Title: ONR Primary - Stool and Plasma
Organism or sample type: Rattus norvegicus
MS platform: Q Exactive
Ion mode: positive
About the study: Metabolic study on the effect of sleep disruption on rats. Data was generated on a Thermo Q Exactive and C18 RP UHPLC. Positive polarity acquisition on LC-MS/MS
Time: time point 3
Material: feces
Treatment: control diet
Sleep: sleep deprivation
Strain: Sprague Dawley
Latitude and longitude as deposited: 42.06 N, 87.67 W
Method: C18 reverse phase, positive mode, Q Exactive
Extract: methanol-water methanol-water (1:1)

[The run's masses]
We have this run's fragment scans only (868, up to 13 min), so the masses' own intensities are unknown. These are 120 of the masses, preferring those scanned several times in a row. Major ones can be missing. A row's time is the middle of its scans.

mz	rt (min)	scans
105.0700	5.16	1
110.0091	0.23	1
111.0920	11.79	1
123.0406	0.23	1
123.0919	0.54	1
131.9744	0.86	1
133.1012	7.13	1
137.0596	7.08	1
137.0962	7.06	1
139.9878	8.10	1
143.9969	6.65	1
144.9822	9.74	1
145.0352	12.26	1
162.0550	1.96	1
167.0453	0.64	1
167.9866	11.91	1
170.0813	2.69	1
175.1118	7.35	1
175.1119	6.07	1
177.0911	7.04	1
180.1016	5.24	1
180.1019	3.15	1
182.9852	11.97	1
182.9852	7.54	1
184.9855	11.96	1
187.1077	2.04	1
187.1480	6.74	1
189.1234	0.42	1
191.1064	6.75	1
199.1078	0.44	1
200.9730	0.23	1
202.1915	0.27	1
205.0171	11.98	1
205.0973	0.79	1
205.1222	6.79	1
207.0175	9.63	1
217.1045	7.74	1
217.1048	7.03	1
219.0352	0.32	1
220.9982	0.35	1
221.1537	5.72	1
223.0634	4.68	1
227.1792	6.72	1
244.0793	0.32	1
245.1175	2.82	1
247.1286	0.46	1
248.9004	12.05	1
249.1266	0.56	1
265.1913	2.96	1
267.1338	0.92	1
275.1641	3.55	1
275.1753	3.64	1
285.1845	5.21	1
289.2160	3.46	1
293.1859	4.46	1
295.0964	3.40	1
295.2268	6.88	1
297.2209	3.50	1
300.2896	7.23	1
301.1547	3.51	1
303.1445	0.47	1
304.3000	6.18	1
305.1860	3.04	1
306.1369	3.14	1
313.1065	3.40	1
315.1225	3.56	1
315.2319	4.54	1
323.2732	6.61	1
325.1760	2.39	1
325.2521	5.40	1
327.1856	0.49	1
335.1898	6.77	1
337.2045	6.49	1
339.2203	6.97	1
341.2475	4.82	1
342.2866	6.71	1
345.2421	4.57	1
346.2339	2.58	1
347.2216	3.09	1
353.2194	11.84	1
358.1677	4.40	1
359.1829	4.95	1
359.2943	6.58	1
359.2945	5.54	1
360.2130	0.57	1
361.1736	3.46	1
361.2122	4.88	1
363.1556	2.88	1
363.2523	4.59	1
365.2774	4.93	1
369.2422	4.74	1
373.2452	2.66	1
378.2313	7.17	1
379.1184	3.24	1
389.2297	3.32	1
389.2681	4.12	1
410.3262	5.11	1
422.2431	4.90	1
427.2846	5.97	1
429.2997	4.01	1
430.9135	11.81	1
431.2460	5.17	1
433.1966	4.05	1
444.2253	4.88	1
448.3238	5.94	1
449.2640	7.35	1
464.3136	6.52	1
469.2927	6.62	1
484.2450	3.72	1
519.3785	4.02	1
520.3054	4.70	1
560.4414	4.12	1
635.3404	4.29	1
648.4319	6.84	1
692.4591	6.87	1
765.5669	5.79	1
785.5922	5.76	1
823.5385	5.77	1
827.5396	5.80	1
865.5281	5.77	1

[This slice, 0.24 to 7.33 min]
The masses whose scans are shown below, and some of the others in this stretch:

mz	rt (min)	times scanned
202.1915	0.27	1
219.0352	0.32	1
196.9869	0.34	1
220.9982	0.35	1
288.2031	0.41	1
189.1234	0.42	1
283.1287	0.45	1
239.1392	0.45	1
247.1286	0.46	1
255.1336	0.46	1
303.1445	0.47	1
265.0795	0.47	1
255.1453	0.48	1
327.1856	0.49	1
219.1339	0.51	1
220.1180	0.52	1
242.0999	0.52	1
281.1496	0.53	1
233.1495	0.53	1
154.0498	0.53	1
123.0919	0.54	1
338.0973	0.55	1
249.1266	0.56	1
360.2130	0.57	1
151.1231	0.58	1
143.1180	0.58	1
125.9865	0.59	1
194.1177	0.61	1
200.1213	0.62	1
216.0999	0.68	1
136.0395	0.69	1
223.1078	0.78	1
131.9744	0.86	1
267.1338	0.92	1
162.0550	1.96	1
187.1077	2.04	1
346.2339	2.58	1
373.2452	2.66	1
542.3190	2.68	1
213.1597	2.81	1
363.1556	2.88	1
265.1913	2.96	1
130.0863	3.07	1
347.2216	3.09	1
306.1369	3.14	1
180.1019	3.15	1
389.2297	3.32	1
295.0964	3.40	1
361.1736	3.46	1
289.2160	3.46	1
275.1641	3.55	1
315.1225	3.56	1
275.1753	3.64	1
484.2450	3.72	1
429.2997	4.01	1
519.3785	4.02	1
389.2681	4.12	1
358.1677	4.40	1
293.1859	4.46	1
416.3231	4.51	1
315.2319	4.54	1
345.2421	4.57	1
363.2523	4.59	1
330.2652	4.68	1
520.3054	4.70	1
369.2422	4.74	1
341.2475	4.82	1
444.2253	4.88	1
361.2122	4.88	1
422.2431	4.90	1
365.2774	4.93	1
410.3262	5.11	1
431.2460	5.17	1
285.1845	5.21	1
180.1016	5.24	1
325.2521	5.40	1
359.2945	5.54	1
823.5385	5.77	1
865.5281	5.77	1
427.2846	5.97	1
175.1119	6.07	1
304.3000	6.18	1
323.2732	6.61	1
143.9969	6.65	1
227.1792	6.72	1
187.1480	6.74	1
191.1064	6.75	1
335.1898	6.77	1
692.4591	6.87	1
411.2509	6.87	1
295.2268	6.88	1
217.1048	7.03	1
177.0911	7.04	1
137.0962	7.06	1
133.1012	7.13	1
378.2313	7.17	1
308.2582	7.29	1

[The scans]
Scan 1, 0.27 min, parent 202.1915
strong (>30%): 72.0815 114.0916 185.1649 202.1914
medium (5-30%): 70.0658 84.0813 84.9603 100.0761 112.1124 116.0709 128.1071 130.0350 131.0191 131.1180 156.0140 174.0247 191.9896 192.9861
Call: C10H24N3O+; most likely C10H23N3O as [M+H]+. No structure assigned.
Structure candidates for C10H23N3O [M+H]+, most likely first: N-[4-(4-aminobutylamino)butyl]acetamide, CC(=O)NCCCCNCCCCN (19%); N-[3-(4-aminobutylamino)propyl]propanamide, CCC(=O)NCCCNCCCCN (in silico) (9%); other (72%)
Fragment ions: 202.1914 C10H24N3O+ (precursor); 185.1649 C10H21N2O+ (NH3 lost); 131.1180 C6H15N2O+ (C4H9N lost); 128.1071 C7H14NO+ (C3H10N2 lost); 114.0916 C6H12NO+ (C4H12N2 lost); 112.1124 C7H14N+ (C3H10N2O lost); 100.0761 C5H10NO+ (C5H14N2 lost); 84.0813 C5H10N+ (C5H14N2O lost); 72.0815 C4H10N+ (C6H14N2O lost); 70.0658 C4H8N+ (C6H16N2O lost)

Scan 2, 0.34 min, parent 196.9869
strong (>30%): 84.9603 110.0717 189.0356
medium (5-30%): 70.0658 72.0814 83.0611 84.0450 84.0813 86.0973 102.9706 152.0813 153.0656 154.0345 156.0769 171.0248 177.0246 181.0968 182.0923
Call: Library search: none. No confident formula.

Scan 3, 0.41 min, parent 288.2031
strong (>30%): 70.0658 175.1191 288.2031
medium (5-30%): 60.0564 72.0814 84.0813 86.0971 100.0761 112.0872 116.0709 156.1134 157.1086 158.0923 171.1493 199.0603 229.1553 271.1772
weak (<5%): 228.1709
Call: C12H25N5O3, [M+H]+: 2-(2-amino-5-carbamimidamidopentanamido)-3-methylpentanoic acid or an isomer (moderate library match). CCC(C)C(NC(=O)C(N)CCCN=C(N)N)C(=O)O Alternative with the same formula: isoleucylarginine (CCC(C)C(N)C(=O)NC(CCCN=C(N)N)C(=O)O). (Organic acids and derivatives > Carboxylic acids and derivatives).
Fragment ions: 288.2031 C12H26N5O3+ (precursor); 271.1772 C12H23N4O3+ (NH3 lost); 229.1553 C11H21N2O3+ (CH5N3 lost); 228.1709 C11H22N3O2+ (CH4N2O lost); 175.1191 C6H15N4O2+ (C6H11NO lost); 158.0923 C6H12N3O2+ (C6H14N2O lost); 157.1086 C6H13N4O+ (C6H13NO2 lost); 156.1134 C7H14N3O+ (C5H12N2O2 lost); 116.0709 C5H10NO2+ (C7H16N4O lost); 112.0872 C5H10N3+ (C7H16N2O3 lost); 86.0971 C5H12N+; 84.0813 C5H10N+; 72.0814 C4H10N+; 70.0658 C4H8N+

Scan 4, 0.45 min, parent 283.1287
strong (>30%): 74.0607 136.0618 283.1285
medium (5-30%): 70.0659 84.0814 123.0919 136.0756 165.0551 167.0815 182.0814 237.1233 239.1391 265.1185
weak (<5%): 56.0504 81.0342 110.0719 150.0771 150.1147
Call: Ion formula C13H19N2O5+; adduct and structure open. Class: Carboxylic acids and derivatives.
Fragment ions: 283.1285 C13H19N2O5+ (precursor); 265.1185 C13H17N2O4+ (H2O lost); 239.1391 C12H19N2O3+ (CO2 lost); 237.1233 C12H17N2O3+ (CH2O2 lost); 182.0814 C9H12NO3+ (C4H7NO2 lost); 167.0815 C8H11N2O2+ (C5H8O3 lost); 165.0551 C9H9O3+ (C4H10N2O2 lost); 150.0771 C5H12NO4+ (C8H7NO lost); 136.0756 C8H10NO+ (C5H9NO4 lost); 123.0919 C7H11N2+ (C6H8O5 lost); 84.0814 C5H10N+ (C8H9NO5 lost); 81.0342 C5H5O+; 74.0607 C3H8NO+; 70.0659 C4H8N+; 56.0504 C3H6N+

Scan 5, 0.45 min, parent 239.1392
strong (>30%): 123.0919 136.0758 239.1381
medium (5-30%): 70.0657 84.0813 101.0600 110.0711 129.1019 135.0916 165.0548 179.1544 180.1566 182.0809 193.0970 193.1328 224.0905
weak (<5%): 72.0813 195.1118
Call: [M+H]+ of C12H18N2O3; a weak lead is NCCCNC(Cc1ccc(O)cc1)C(=O)O or something close to it.
Structure candidates for C12H18N2O3 [M+H]+, most likely first: NCCCNC(Cc1ccc(O)cc1)C(=O)O (38%); other (62%)
Fragment ions: 239.1381 C12H19N2O3+ (precursor); 193.0970 C10H13N2O2+ (C2H6O lost); 182.0809 C9H12NO3+ (C3H7N lost); 165.0548 C9H9O3+ (C3H10N2 lost); 136.0758 C8H10NO+ (C4H9NO2 lost); 135.0916 C8H11N2+ (C4H8O3 lost); 129.1019 C6H13N2O+ (C6H6O2 lost); 123.0919 C7H11N2+ (C5H8O3 lost); 101.0600 C5H9O2+ (C7H10N2O lost); 84.0813 C5H10N+ (C7H9NO3 lost); 72.0813 C4H10N+ (C8H9NO3 lost); 70.0657 C4H8N+ (C8H11NO3 lost)

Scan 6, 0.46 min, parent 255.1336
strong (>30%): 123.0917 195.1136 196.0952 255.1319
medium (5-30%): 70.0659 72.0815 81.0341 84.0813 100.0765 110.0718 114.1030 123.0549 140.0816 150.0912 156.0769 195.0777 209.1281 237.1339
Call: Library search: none. No confident formula. Mass differences fit CH2O2 to 209.1281, C2H4O2 to 195.1136, C5H8O4 to 123.0917. Small ions: 123.0917 C7H11N2+, 114.1030 C5H12N3+, 110.0718 C5H8N3+, 100.0765 C5H10NO+, 84.0813 C5H10N+, 81.0341 C5H5O+, 72.0815 C4H10N+, 70.0659 C4H8N+.

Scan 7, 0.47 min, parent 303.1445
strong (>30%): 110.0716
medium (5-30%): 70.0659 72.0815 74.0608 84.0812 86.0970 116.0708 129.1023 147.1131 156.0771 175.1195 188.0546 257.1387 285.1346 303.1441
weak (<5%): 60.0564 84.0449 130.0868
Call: C15H19N4O3+; most likely C15H18N4O3 as [M+H]+. No structure assigned.
Structure candidates for C15H18N4O3 [M+H]+, most likely first: Histidinyl-Phenylalanine, NC(Cc1cnc[nH]1)C(=O)NC(Cc1ccccc1)C(=O)O (16%); Phe-his, NC(Cc1ccccc1)C(=O)NC(Cc1cnc[nH]1)C(=O)O (6%); other (78%)
Fragment ions: 303.1441 C15H19N4O3+ (precursor); 285.1346 C15H17N4O2+ (H2O lost); 156.0771 C6H10N3O2+ (C9H9NO lost); 130.0868 C6H12NO2+ (C9H7N3O lost); 129.1023 C6H13N2O+ (C9H6N2O2 lost); 116.0708 C5H10NO2+ (C10H9N3O lost); 110.0716 C5H8N3+ (C10H11NO3 lost); 86.0970 C5H12N+; 84.0812 C5H10N+; 84.0449 C4H6NO+; 74.0608 C3H8NO+; 72.0815 C4H10N+; 70.0659 C4H8N+

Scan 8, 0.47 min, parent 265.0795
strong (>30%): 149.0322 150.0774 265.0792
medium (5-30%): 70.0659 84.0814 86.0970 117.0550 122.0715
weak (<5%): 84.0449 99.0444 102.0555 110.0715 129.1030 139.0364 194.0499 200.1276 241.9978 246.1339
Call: [M+Na]+ of C10H14N2O5, probably Thymidine, Cc1cn(C2CC(O)C(CO)O2)c(=O)[nH]c1=O. Class: Pyrimidine nucleosides.
Structure candidates for C10H14N2O5 [M+Na]+, most likely first: Thymidine, Cc1cn(C2CC(O)C(CO)O2)c(=O)[nH]c1=O (83%); other (17%)
Fragment ions: 265.0792 C10H14N2NaO5+ (precursor); 149.0322 C5H6N2NaO2+ (C5H8O3 lost); 139.0364 C5H8NaO3+ (C5H6N2O2 lost); 117.0550 C5H9O3+ (piece *C1CC(O)C(CO)O1); 102.0555 C4H8NO2+ (C6H6NNaO3 lost); 86.0970 C5H12N+ (C5H2NNaO5 lost); 84.0814 C5H10N+ (C5H4NNaO5 lost); 84.0449 C4H6NO+ (C6H8NNaO4 lost); 70.0659 C4H8N+ (C6H6NNaO5 lost)

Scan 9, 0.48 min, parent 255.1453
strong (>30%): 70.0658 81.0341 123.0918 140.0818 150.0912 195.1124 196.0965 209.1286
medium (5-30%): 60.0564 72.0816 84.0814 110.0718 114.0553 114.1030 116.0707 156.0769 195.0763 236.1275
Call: C11H19N4O3+; most likely C11H18N4O3 as [M+H]+. No structure assigned.
Fragment ions: 236.1275 C11H16N4O2+•; 196.0965 C10H14NO3+ (CH5N3 lost); 195.1124 C10H15N2O2+ (CH4N2O lost); 195.0763 C9H11N2O3+ (C2H8N2 lost); 156.0769 C6H10N3O2+ (C5H9NO lost); 150.0912 C9H12NO+ (C2H7N3O2 lost); 140.0818 C6H10N3O+ (C5H9NO2 lost); 123.0918 C7H11N2+ (C4H8N2O3 lost); 116.0707 C5H10NO2+ (C6H9N3O lost); 114.1030 C5H12N3+ (C6H7NO3 lost); 114.0553 C5H8NO2+ (C6H11N3O lost); 110.0718 C5H8N3+ (C6H11NO3 lost); 84.0814 C5H10N+ (C6H9N3O3 lost); 81.0341 C5H5O+ (C6H14N4O2 lost); 72.0816 C4H10N+ (C7H9N3O3 lost); 70.0658 C4H8N+ (C7H11N3O3 lost)

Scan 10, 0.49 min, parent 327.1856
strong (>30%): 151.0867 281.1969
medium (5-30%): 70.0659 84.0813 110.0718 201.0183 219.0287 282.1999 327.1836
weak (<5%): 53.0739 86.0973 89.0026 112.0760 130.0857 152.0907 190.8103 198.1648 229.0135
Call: Best ion formula, uncertain: C14H24N5O4+. What was isolated is the M+1 isotope of that ion.

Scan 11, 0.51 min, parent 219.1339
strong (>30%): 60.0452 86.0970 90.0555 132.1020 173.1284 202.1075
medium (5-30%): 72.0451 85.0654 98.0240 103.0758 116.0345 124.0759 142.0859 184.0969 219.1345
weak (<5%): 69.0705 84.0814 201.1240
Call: C9H19N2O4+; most likely C9H18N2O4 as [M+H]+. No structure assigned.
Structure candidates for C9H18N2O4 [M+H]+, most likely first: Pantothenamide, CC(C)(CO)C(O)C(=O)NCCC(N)=O (47%); CC(C)(CN)C(O)C(=O)NCCC(=O)O (4%); other (49%)
Fragment ions: 219.1345 C9H19N2O4+ (precursor); 202.1075 C9H16NO4+ (NH3 lost); 201.1240 C9H17N2O3+ (H2O lost); 184.0969 C9H14NO3+ (H2O + NH3 lost); 173.1284 C8H17N2O2+ (CH2O2 lost); 142.0859 C7H12NO2+ (C2H7NO2 lost); 132.1020 C6H14NO2+ (C3H5NO2 lost); 124.0759 C7H10NO+; 116.0345 C4H6NO3+ (C5H13NO lost); 103.0758 C5H11O2+ (C4H8N2O2 lost); 98.0240 C4H4NO2+; 90.0555 C3H8NO2+ (C6H11NO2 lost); 86.0970 C5H12N+ (C4H7NO4 lost); 85.0654 C5H9O+ (C4H10N2O3 lost); 84.0814 C5H10N+ (C4H9NO4 lost); 72.0451 C3H6NO+ (C6H13NO3 lost); 69.0705 C5H9+ (C4H10N2O4 lost); 60.0452 C2H6NO+ (C7H13NO3 lost)

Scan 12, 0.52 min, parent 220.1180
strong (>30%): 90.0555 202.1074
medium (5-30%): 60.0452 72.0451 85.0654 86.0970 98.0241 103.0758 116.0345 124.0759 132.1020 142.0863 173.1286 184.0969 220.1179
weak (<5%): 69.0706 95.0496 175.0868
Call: [M+H]+, C9H17NO5, O=C(O)CCNC(=O)C(O)C(C)(C)CO, pantothenic acid [level 2]. (Organic oxygen compounds > Organooxygen compounds).
Fragment ions: 220.1179 C9H18NO5+ (precursor); 202.1074 C9H16NO4+ (H2O lost); 184.0969 C9H14NO3+ (2 H2O lost); 142.0863 C7H12NO2+ (C2H6O3 lost); 124.0759 C7H10NO+; 116.0345 C4H6NO3+ (piece *C(=O)NCCC(=O)O); 103.0758 C5H11O2+ (piece *C(O)C(C)(C)CO); 98.0241 C4H4NO2+; 95.0496 C6H7O+; 90.0555 C3H8NO2+ (C6H10O3 lost); 86.0970 C5H12N+ (C4H6O5 lost); 85.0654 C5H9O+ (C4H9NO4 lost); 72.0451 C3H6NO+ (C6H12O4 lost); 69.0706 C5H9+ (C4H9NO5 lost)

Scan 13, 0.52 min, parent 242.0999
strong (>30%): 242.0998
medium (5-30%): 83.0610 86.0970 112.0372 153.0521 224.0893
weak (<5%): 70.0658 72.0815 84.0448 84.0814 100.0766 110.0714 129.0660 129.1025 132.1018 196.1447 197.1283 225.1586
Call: Appears at about the same time as scan 12, and the two masses fit one molecule, C9H17NO5, as [M+H]+ there and [M+Na]+ here. [M+Na]+ of C9H17NO5, probably pantothenic acid, CC(C)(CO)C(O)C(=O)NCCC(=O)O. Class: Organooxygen compounds.
Structure candidates for C9H17NO5 [M+Na]+, most likely first: pantothenic acid, CC(C)(CO)C(O)C(=O)NCCC(=O)O (87%); other (13%)
Fragment ions: 242.0998 C9H17NNaO5+ (precursor); 224.0893 C9H15NNaO4+ (H2O lost); 153.0521 C6H10NaO3+ (C3H7NO2 lost); 132.1018 C6H14NO2+ (C3H3NaO3 lost); 112.0372 C3H7NNaO2+ (C6H10O3 lost); 100.0766 C5H10NO+ (C4H7NaO4 lost); 86.0970 C5H12N+ (C4H5NaO5 lost); 84.0814 C5H10N+ (C4H7NaO5 lost); 84.0448 C4H6NO+ (C5H11NaO4 lost); 72.0815 C4H10N+ (C5H7NaO5 lost); 70.0658 C4H8N+ (C5H9NaO5 lost)

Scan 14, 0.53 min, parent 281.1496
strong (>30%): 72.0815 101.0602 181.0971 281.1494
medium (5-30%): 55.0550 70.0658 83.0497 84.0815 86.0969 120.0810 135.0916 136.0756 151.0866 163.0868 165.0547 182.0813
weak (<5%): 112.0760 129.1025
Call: Ion formula C14H21N2O4+; adduct and structure open. A better scan would help confirm this.
Fragment ions: 281.1494 C14H21N2O4+ (precursor); 182.0813 C9H12NO3+ (C5H9NO lost); 181.0971 C9H13N2O2+ (C5H8O2 lost); 165.0547 C9H9O3+ (C5H12N2O lost); 163.0868 C9H11N2O+ (C5H10O3 lost); 151.0866 C8H11N2O+ (C6H10O3 lost); 136.0756 C8H10NO+ (C6H11NO3 lost); 135.0916 C8H11N2+ (C6H10O4 lost); 129.1025 C6H13N2O+ (C8H8O3 lost); 120.0810 C8H10N+ (C6H11NO4 lost); 112.0760 C6H10NO+ (C8H11NO3 lost); 101.0602 C5H9O2+ (C9H12N2O2 lost); 86.0969 C5H12N+ (C9H9NO4 lost); 84.0815 C5H10N+ (C9H11NO4 lost); 83.0497 C5H7O+ (C9H14N2O3 lost); 72.0815 C4H10N+; 70.0658 C4H8N+; 55.0550 C4H7+

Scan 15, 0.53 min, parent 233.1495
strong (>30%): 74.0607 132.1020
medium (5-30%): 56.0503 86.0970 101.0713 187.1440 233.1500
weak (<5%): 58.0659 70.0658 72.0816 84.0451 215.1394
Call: C10H21N2O4+; most likely C10H20N2O4 as [M+H]+. No structure assigned.
Fragment ions: 233.1500 C10H21N2O4+ (precursor); 215.1394 C10H19N2O3+ (H2O lost); 187.1440 C9H19N2O2+ (CH2O2 lost); 132.1020 C6H14NO2+ (C4H7NO2 lost); 101.0713 C4H9N2O+ (C6H12O3 lost); 86.0970 C5H12N+ (C5H9NO4 lost); 84.0451 C4H6NO+ (C6H15NO3 lost); 74.0607 C3H8NO+ (C7H13NO3 lost); 58.0659 C3H8N+ (C7H13NO4 lost); 56.0503 C3H6N+ (C7H15NO4 lost)

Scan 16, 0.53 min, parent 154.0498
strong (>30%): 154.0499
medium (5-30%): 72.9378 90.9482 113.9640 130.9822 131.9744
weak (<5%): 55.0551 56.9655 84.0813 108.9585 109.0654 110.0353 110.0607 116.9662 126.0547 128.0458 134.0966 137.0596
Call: Reads as inorganic or metal-containing ion.

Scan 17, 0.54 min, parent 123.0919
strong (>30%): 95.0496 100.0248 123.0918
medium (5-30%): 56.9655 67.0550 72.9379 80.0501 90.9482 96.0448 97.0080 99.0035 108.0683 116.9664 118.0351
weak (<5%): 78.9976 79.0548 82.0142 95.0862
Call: Best ion formula, uncertain: C7H11N2+. Possibly formed in the source.

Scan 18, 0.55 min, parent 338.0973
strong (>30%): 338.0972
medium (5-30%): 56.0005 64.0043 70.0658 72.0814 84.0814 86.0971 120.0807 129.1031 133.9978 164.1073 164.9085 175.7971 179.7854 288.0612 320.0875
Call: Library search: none. Formula candidates: C10H22NNaO8P+, score 0.82. The first would be C10H22NO8P as [M+Na]+. Assuming C10H22NNaO8P+: assigned ions: 320.0875 C10H20NNaO7P+, 164.1073 C10H14NO+, 133.9978 CH6NNaO3P+, 120.0807 C8H10N+, 86.0971 C5H12N+, 84.0814 C5H10N+, 72.0814 C4H10N+, 70.0658 C4H8N+. Mass differences fit H2O to 320.0875.

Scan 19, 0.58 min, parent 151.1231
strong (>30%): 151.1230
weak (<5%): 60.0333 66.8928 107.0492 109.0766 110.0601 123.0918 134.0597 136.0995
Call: Ion formula C9H15N2+; adduct and structure open.
Fragment ions: 151.1230 C9H15N2+ (precursor); 136.0995 C8H12N2+•; 123.0918 C7H11N2+ (C2H4 lost); 109.0766 C6H9N2+ (C3H6 lost)

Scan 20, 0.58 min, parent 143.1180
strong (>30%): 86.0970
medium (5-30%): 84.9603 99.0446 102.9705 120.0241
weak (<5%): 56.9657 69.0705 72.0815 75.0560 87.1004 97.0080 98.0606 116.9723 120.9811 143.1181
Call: C7H15N2O+; most likely C7H14N2O as [M+H]+. No structure assigned.
Fragment ions: 143.1181 C7H15N2O+ (precursor); 86.0970 C5H12N+ (C2H3NO lost); 69.0705 C5H9+ (C2H6N2O lost)

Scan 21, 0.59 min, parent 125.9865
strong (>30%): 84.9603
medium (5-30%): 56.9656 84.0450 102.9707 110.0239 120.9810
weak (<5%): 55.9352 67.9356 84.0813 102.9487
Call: Likely calcium adduct ion: CaC3H4NO2+.

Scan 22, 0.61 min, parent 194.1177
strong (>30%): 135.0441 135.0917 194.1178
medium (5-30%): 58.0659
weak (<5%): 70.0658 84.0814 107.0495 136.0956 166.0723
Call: Best ion formula, uncertain: C11H16NO2+.

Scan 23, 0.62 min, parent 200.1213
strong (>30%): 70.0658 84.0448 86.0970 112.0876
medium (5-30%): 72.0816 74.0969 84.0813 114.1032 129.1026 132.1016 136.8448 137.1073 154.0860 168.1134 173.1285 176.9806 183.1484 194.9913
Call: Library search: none. No confident formula. Small ions: 137.1073 C8H13N2+, 86.0970 C5H12N+, 84.0813 C5H10N+, 74.0969 C4H12N+, 70.0658 C4H8N+.

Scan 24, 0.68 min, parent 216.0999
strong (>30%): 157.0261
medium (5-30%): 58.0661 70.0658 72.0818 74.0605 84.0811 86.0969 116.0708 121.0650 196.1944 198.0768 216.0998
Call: Best ion formula, uncertain: C11H15NNaO2+. A better scan would help confirm this.
Fragment ions: 216.0998 C11H15NNaO2+ (precursor); 157.0261 C8H6NaO2+ (C3H9N lost); 121.0650 C8H9O+ (C3H6NNaO lost); 116.0708 C5H10NO2+ (C6H5Na lost); 86.0969 C5H12N+ (C6H3NaO2 lost); 84.0811 C5H10N+ (C6H5NaO2 lost); 74.0605 C3H8NO+ (C8H7NaO lost); 72.0818 C4H10N+ (C7H5NaO2 lost); 70.0658 C4H8N+ (C7H7NaO2 lost); 58.0661 C3H8N+ (C8H7NaO2 lost)

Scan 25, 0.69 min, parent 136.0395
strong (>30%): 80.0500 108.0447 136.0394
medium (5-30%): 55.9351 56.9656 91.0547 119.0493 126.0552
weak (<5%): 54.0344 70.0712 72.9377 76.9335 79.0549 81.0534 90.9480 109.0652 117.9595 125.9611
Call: [M+H-H2O]+ of C7H7NO3, probably 5-Aminosalicylic acid, Nc1ccc(O)c(C(=O)O)c1. Class: Benzene and substituted derivatives.
Structure candidates for C7H7NO3 [M+H-H2O]+, most likely first: 5-Aminosalicylic acid, Nc1ccc(O)c(C(=O)O)c1 (89%); other (11%)
Fragment ions: 136.0394 C7H6NO2+ (precursor); 108.0447 C6H6NO+ (CO lost); 80.0500 C5H6N+ (C2O2 lost); 54.0344 C3H4N+ (C4H2O2 lost)

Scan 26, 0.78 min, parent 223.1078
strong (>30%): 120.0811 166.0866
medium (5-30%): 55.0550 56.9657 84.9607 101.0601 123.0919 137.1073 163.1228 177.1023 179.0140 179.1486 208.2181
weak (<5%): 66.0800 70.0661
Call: Likely Glycyl-phenylalanine, NCC(=O)NC(Cc1ccccc1)C(=O)O or a close isomer (C11H14N2O3, [M+H]+). Class: Carboxylic acids and derivatives.
Fragment ions: 177.1023 C10H13N2O+ (CH2O2 lost); 166.0866 C9H12NO2+ (C2H3NO lost); 137.1073 C8H13N2+ (C3H2O3 lost); 123.0919 C7H11N2+ (C4H4O3 lost); 120.0811 C8H10N+ (C3H5NO3 lost); 101.0601 C5H9O2+ (C6H6N2O lost); 70.0661 C4H8N+ (C7H7NO3 lost); 55.0550 C4H7+ (C7H8N2O3 lost)

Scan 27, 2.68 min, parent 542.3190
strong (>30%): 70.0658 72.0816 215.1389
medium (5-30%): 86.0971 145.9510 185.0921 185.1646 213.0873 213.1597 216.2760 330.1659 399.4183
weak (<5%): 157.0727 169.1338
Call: C25H44N5O8+; most likely C25H43N5O8 as [M+H]+. No structure assigned.
Structure candidates for C25H43N5O8 [M+H]+, most likely first: CCC(C)C(NC(=O)C(N)C(C)C)C(=O)NC(CC(=O)O)C(=O)N1CCCC1C(=O)NC(C(=O)O)C(C)C (in silico) (6%); CC(C)CC(NC(=O)C(N)C(C)C)C(=O)NC(CC(=O)O)C(=O)N1CCCC1C(=O)NC(C(=O)O)C(C)C (in silico) (4%); other (90%)
Fragment ions: 330.1659 C14H24N3O6+; 215.1389 C10H19N2O3+; 213.1597 C11H21N2O2+; 213.0873 C9H13N2O4+; 185.1646 C10H21N2O+; 185.0921 C8H13N2O3+; 169.1338 C9H17N2O+; 157.0727 C5H9N4O2+; 86.0971 C5H12N+; 72.0816 C4H10N+; 70.0658 C4H8N+

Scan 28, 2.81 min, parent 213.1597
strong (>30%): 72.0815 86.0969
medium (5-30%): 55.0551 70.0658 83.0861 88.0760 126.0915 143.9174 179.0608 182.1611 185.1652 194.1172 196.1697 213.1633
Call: Ion formula C11H21N2O2+; adduct and structure open.
Fragment ions: 185.1652 C10H21N2O+ (CO lost); 126.0915 C7H12NO+ (C4H9NO lost); 88.0760 C4H10NO+ (C7H11NO lost); 86.0969 C5H12N+ (C6H9NO2 lost); 83.0861 C6H11+ (C5H10N2O2 lost); 72.0815 C4H10N+ (C7H11NO2 lost); 70.0658 C4H8N+ (C7H13NO2 lost); 55.0551 C4H7+ (C7H14N2O2 lost)

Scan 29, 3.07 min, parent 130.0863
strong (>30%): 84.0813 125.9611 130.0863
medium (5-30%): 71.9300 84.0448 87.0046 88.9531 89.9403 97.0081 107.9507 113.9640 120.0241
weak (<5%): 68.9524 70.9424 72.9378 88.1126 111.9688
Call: C6H12NO2+; most likely C6H11NO2 as [M+H]+. No structure assigned.

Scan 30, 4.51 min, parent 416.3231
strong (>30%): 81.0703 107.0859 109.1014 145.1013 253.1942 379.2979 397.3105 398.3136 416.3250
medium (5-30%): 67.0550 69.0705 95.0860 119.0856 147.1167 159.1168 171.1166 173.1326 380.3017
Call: Best ion formula, uncertain: C27H43O3+. What was isolated is the M+1 isotope of that ion.

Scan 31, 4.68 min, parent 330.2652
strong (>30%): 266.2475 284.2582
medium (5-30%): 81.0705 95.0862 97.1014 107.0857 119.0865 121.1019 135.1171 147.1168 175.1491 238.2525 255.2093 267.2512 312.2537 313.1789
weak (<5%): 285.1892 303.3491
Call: Best ion formula, uncertain: C18H36NO4+.
Structure candidates for C18H35NO4 [M+H]+, most likely first: 2-aminooctadecanedioic acid, NC(CCCCCCCCCCCCCCCC(=O)O)C(=O)O (44%); CCCCCCCCCCCCNC(CCCC(=O)O)C(=O)O (3%); other (53%)
Fragment ions: 312.2537 C18H34NO3+ (H2O lost); 284.2582 C17H34NO2+ (CH2O2 lost); 266.2475 C17H32NO+ (CH2O2 + H2O lost); 238.2525 C16H32N+ (C2H4O4 lost); 175.1491 C13H19+; 147.1168 C11H15+; 135.1171 C10H15+; 121.1019 C9H13+; 119.0865 C9H11+; 107.0857 C8H11+; 97.1014 C7H13+; 95.0862 C7H11+; 81.0705 C6H9+

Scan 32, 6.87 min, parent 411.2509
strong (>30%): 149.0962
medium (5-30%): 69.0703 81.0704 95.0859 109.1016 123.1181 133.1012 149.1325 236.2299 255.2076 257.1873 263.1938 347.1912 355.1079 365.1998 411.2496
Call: Ion formula C24H36NaO4+; adduct and structure open. This ion alone may not settle the call.
Fragment ions: 411.2496 C24H36NaO4+ (precursor); 257.1873 C16H26NaO+ (C8H10O3 lost); 149.1325 C11H17+; 149.0962 C10H13O+; 133.1012 C10H13+; 109.1016 C8H13+; 95.0859 C7H11+; 81.0704 C6H9+; 69.0703 C5H9+

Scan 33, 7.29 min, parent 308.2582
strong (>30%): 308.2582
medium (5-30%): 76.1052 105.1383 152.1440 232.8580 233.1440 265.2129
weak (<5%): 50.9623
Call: C19H34NO2+; most likely C19H33NO2 as [M+H]+. No structure assigned.

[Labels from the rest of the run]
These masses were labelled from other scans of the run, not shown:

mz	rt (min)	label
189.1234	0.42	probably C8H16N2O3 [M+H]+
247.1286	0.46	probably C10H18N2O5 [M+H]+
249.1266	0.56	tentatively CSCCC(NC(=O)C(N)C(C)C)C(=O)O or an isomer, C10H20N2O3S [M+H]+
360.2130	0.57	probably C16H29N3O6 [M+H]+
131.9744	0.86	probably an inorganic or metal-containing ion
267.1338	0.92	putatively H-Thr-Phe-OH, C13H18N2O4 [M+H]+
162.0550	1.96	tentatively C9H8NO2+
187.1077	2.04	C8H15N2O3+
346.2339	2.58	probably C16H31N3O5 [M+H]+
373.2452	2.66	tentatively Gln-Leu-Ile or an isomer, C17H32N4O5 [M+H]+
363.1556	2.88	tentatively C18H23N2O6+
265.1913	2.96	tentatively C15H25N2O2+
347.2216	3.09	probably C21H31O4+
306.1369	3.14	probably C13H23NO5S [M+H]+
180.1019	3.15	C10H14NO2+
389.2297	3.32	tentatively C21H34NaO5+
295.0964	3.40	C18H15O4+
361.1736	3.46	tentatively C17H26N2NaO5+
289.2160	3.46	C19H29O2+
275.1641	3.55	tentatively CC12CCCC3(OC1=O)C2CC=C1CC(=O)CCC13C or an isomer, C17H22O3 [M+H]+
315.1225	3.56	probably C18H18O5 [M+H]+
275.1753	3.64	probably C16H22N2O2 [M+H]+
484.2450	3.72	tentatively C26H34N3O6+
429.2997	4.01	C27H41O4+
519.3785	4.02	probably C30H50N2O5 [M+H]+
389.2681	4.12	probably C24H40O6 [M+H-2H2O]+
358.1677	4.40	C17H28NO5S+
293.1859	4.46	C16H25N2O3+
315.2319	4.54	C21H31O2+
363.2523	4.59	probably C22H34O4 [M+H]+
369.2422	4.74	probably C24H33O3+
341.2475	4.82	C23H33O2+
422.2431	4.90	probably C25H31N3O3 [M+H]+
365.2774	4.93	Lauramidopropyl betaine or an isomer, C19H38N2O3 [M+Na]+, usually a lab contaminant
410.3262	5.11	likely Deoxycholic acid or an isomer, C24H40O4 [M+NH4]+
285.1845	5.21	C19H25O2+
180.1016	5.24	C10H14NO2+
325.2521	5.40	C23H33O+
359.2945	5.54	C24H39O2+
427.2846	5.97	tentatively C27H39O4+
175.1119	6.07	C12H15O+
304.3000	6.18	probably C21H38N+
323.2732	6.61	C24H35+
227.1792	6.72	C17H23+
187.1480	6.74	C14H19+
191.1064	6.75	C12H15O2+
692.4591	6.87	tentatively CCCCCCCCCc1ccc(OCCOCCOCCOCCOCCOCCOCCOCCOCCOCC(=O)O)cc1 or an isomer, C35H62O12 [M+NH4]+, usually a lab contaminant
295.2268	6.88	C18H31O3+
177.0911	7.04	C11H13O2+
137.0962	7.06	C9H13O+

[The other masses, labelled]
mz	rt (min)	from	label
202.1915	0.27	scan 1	probably C10H23N3O [M+H]+
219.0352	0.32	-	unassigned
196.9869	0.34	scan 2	unassigned
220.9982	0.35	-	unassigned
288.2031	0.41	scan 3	tentatively 2-(2-amino-5-carbamimidamidopentanamido)-3-methylpentanoic acid or an isomer, C12H25N5O3 [M+H]+
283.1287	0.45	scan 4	C13H19N2O5+
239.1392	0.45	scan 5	tentatively NCCCNC(Cc1ccc(O)cc1)C(=O)O or an isomer, C12H18N2O3 [M+H]+
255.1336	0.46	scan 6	unassigned
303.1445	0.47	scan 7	probably C15H18N4O3 [M+H]+
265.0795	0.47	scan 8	likely Thymidine, C10H14N2O5 [M+Na]+
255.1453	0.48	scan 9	probably C11H18N4O3 [M+H]+
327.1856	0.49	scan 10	perhaps an isotope peak of C14H24N5O4+
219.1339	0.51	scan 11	probably C9H18N2O4 [M+H]+
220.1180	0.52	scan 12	putatively pantothenic acid, C9H17NO5 [M+H]+
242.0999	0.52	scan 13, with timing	probably [M+Na]+ of the molecule that gives 220.1180 (putatively pantothenic acid)
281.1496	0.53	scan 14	probably C14H21N2O4+
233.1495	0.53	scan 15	probably C10H20N2O4 [M+H]+
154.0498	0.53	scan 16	probably an inorganic or metal-containing ion
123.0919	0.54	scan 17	tentatively C7H11N2+
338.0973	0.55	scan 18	unassigned
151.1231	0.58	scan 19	C9H15N2+
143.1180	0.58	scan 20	probably C7H14N2O [M+H]+
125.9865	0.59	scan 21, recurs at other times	probably a calcium adduct ion (perhaps background, or a peak's tail)
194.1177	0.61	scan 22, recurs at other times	tentatively C11H16NO2+ (perhaps background, or a peak's tail)
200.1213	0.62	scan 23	unassigned
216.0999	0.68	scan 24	tentatively C11H15NNaO2+
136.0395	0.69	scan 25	likely 5-Aminosalicylic acid, C7H7NO3 [M+H-H2O]+
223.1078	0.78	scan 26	likely Glycyl-phenylalanine or an isomer, C11H14N2O3 [M+H]+
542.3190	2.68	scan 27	probably C25H43N5O8 [M+H]+
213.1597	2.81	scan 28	C11H21N2O2+
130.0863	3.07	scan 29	probably C6H11NO2 [M+H]+
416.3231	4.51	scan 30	perhaps an isotope peak of C27H43O3+
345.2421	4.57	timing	probably [M+H-H2O]+ of the molecule that gives 363.2523 (C22H34O4)
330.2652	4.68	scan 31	tentatively C18H36NO4+
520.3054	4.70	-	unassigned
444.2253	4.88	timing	probably [M+Na]+ of the molecule that gives 422.2431 (C25H31N3O3)
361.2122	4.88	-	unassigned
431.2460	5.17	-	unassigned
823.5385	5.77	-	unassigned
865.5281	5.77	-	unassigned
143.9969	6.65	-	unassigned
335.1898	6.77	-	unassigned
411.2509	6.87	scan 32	probably C24H36NaO4+
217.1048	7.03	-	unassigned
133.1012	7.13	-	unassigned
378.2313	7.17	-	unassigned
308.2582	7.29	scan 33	probably C19H33NO2 [M+H]+

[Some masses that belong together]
- At 0.52 min, 2 masses probably come from one molecule, putatively pantothenic acid (C9H17NO5): 220.1180 [M+H]+ and 242.0999 [M+Na]+.
- At 4.59 min, 2 masses probably come from one molecule, C22H34O4: 363.2523 [M+H]+ and 345.2421 [M+H-H2O]+.
- At 4.90 min, 2 masses probably come from one molecule, C25H31N3O3: 422.2431 [M+H]+ and 444.2253 [M+Na]+.